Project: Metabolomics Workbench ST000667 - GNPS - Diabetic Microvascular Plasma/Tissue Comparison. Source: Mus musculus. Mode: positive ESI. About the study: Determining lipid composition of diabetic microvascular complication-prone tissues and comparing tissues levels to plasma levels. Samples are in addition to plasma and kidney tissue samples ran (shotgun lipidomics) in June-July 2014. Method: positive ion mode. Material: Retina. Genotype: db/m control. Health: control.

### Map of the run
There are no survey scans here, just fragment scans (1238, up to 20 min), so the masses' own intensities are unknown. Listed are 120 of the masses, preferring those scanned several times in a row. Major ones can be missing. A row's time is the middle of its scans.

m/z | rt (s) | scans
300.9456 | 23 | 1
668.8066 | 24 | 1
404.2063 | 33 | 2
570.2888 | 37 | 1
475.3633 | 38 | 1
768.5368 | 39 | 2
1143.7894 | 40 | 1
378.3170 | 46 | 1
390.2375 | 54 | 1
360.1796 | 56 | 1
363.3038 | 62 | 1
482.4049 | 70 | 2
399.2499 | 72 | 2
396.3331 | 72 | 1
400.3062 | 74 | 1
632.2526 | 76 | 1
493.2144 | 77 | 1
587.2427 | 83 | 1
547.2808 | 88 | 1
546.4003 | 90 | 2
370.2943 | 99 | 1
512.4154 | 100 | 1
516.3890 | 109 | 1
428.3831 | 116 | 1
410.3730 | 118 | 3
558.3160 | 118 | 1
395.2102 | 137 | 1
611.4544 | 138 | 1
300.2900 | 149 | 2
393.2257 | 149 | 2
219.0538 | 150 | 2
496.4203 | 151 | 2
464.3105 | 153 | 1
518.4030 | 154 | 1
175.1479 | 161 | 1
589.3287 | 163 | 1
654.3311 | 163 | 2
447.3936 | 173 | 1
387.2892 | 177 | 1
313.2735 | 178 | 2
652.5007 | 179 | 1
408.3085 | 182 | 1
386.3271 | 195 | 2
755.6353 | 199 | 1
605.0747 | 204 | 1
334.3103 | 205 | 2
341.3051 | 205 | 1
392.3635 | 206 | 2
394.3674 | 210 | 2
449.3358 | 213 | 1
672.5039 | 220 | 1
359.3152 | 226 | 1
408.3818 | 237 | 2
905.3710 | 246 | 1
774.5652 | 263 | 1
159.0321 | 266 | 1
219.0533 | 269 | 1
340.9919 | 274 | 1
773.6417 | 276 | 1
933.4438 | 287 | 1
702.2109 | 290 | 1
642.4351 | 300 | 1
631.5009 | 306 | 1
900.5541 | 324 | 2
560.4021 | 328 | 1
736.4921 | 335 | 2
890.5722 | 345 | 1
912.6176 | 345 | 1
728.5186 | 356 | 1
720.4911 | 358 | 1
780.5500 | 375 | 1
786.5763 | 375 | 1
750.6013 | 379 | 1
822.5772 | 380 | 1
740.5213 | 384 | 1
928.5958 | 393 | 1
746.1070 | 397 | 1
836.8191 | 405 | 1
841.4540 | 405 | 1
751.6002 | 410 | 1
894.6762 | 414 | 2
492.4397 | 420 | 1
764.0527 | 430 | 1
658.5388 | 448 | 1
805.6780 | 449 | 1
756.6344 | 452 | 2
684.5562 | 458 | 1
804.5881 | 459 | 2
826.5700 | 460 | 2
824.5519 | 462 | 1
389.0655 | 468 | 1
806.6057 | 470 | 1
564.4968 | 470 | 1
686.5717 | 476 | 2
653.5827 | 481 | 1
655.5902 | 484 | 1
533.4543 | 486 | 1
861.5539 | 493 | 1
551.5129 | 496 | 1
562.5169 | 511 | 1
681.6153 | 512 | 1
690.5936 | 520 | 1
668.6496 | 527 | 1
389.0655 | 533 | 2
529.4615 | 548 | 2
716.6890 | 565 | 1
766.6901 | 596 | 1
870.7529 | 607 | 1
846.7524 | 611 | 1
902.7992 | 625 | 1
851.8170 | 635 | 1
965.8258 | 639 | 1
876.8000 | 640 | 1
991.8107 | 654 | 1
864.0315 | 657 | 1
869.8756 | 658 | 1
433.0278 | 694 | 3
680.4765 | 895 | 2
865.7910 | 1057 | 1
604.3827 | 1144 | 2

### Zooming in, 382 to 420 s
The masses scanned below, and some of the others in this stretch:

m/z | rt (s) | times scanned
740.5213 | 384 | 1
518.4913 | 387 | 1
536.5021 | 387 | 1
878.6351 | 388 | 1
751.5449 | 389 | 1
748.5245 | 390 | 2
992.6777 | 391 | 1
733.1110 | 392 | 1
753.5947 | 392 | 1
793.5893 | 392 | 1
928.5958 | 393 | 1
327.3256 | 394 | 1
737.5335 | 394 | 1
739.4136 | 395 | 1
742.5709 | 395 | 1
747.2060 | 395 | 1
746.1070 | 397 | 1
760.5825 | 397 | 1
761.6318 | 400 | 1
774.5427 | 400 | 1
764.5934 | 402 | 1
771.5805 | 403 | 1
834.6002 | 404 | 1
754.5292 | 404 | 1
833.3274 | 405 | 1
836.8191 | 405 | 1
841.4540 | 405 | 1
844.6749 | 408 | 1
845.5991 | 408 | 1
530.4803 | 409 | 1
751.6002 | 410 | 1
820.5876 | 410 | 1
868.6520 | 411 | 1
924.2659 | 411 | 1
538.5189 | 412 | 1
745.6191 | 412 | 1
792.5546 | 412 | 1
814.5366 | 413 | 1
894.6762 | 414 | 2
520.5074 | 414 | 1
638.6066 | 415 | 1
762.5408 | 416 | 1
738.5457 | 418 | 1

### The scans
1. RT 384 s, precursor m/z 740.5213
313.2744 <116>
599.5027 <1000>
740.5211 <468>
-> The ion is C41H75NO8P+. Confidence 1.00. Likely class: Glycerophospholipids.

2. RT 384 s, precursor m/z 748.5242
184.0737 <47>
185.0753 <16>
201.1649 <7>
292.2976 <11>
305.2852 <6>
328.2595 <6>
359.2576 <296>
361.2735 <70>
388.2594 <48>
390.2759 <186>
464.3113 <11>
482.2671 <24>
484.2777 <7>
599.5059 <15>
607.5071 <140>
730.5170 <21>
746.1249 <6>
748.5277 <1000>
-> The ion is C43H75NO7P+. Confidence 1.00.

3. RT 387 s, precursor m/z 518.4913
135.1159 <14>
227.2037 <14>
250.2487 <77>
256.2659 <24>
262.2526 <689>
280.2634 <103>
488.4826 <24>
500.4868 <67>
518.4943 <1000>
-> Peaks explained: 280.2634 C18H34NO+, 262.2526 C18H32N+. A weak lead: Cer 34:2;O2, C34H65NO3, [M+H-H2O]+. Confidence 0.57.

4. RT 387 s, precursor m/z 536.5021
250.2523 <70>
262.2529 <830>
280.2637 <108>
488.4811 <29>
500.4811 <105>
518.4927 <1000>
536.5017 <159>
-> Appears at about the same time as scan 3, and together they fit one molecule, C34H65NO3, as [M+H-H2O]+ there and [M+H]+ here. That would make the ion C34H66NO3+.

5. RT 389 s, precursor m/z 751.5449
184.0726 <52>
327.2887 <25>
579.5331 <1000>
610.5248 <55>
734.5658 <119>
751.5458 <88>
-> The ion is C40H80O10P+. Confidence 1.00. Likely class: Glycerophospholipids.

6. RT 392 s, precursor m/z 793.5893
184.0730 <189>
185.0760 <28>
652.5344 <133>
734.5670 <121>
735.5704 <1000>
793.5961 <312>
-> Probably PC O-38:6, C46H82NO7P, as [M+H]+. The selected precursor is its M+1 isotope peak. Confidence 0.82.

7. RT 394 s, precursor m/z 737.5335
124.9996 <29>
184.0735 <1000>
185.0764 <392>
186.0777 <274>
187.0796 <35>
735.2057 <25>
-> A weak lead: PC O-34:6, C42H74NO7P, [M+H]+. The selected precursor is its M+1 isotope peak. Confidence 0.55.

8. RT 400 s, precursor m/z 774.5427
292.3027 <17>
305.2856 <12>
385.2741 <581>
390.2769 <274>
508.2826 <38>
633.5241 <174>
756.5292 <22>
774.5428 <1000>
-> Peaks explained: 508.2826 C27H43NO6P+, 390.2769 C20H41NO4P+, 385.2741 C25H37O3+. C45H77NO7P+; most likely C45H76NO7P as [M+H]+. No structure assigned. Confidence 1.00.

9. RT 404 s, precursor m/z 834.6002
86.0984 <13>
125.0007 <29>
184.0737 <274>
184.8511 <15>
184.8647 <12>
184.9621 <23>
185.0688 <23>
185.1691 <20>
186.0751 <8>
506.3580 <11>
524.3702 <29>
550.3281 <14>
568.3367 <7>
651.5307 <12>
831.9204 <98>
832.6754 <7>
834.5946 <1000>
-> Fragment formulas: 524.3702 C26H55NO7P+, 184.0737 C5H15NO4P+, 125.0007 C2H6O4P+. phosphatidylcholine; PC 40:6; C48H84NO8P; [M+H]+. Sum composition; the individual chains are not resolved.

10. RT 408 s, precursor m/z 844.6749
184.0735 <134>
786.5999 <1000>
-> Fragment formulas: 786.5999 C44H85NO8P+, 184.0735 C5H15NO4P+. C48H95NO8P+; most likely C48H94NO8P as [M+H]+. No structure assigned. Confidence 0.78.

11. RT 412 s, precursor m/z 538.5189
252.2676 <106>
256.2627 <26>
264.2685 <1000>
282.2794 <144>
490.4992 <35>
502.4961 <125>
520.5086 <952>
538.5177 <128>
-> Assigned ions: 520.5086 C34H66NO2+, 282.2794 C18H36NO+, 264.2685 C18H34N+. Lipid: Cer 18:1;O2/16:0 (C34H67NO3, [M+H]+).

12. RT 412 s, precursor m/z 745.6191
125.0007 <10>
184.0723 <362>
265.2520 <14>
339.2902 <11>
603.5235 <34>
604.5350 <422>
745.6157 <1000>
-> Level 3: SM 37:1;O2 | C42H85N2O6P | [M+H]+.

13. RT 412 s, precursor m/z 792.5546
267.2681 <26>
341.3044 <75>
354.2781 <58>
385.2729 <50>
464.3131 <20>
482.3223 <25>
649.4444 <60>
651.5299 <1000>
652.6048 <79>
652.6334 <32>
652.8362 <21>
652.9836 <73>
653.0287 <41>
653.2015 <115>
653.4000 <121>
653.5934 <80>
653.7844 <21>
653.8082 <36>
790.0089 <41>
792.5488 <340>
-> Fragments: 652.6048 C44H78NO2+, 341.3044 C21H41O3+. The ion is C45H79NO8P+. Confidence 0.99.

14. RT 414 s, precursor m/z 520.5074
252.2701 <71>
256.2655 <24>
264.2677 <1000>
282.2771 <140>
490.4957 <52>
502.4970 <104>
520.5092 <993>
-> Comes out with scan 11, and the two masses fit one molecule, C34H67NO3, as [M+H]+ there and [M+H-H2O]+ here. So this ion is probably C34H66NO2+.

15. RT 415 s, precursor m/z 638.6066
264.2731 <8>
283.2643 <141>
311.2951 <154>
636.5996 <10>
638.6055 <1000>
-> Best ion formula, uncertain: C40H80NO4+. A better scan would help confirm this. Confidence 0.72.

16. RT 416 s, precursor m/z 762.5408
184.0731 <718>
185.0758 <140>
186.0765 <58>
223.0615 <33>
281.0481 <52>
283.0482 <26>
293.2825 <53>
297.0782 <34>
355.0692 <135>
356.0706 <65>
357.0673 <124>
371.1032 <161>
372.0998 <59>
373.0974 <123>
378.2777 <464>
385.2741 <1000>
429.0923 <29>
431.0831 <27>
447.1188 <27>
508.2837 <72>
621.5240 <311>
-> Assigned product ions: 385.2741 C25H37O3+, 184.0731 C5H15NO4P+. The ion is C44H77NO7P+. Confidence 1.00.

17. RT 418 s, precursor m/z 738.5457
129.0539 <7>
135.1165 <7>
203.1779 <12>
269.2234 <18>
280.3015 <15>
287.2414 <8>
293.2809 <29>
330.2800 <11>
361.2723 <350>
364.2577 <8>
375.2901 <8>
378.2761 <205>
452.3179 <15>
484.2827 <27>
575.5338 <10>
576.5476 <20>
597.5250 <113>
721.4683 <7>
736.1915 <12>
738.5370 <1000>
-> Fragments: 378.2761 C19H41NO4P+, 361.2723 C23H37O3+, 280.3015 C19H38N+. C42H76NO7P, [M+H]+: PE O-37:5 or an isomer (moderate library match). Only the total of carbons and double bonds is known.

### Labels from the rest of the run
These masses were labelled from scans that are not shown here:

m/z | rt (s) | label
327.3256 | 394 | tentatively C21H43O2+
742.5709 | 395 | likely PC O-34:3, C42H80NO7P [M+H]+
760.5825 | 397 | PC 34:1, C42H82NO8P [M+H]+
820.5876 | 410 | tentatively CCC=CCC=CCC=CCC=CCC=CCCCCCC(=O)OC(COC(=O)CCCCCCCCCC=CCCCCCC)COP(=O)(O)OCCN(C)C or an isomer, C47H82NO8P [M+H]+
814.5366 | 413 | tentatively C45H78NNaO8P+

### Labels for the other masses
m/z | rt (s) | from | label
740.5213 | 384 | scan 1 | C41H75NO8P+
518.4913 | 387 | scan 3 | tentatively Cer 34:2;O2, C34H65NO3 [M+H-H2O]+
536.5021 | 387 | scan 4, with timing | probably [M+H]+ of the molecule that gives 518.4913 (tentatively Cer 34:2;O2)
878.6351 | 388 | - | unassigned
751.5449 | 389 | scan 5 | C40H80O10P+
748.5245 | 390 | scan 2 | C43H75NO7P+
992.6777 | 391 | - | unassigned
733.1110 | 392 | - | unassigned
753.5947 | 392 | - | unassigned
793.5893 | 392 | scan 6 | perhaps an isotope peak of C46H83NO7P+
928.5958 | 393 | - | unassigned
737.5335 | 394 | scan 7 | perhaps an isotope peak of C42H75NO7P+
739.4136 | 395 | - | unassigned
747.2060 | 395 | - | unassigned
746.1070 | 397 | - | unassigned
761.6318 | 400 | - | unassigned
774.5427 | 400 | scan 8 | probably C45H76NO7P [M+H]+
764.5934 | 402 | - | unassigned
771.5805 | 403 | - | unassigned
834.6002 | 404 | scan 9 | PC 40:6, C48H84NO8P [M+H]+
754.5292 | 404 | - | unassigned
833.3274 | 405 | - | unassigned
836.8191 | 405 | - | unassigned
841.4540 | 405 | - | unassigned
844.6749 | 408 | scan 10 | probably C48H94NO8P [M+H]+
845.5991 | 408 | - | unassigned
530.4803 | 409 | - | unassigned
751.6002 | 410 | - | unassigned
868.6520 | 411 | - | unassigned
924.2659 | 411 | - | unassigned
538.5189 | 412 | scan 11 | Cer 18:1;O2/16:0, C34H67NO3 [M+H]+
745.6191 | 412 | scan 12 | SM 37:1;O2, C42H85N2O6P [M+H]+
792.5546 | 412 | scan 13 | C45H79NO8P+
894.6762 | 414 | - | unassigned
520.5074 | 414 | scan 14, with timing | probably [M+H-H2O]+ of the molecule that gives 538.5189 (Cer 18:1;O2/16:0)
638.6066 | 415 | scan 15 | tentatively C40H80NO4+
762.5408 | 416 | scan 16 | C44H77NO7P+
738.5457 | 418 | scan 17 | tentatively PE O-37:5 or an isomer, C42H76NO7P [M+H]+

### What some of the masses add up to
- At 387 s, 2 masses probably come from one molecule, tentatively Cer 34:2;O2 (C34H65NO3): 518.4913 [M+H-H2O]+ and 536.5021 [M+H]+.
- At 412 s, 2 masses probably come from one molecule, Cer 18:1;O2/16:0 (C34H67NO3): 538.5189 [M+H]+ and 520.5074 [M+H-H2O]+.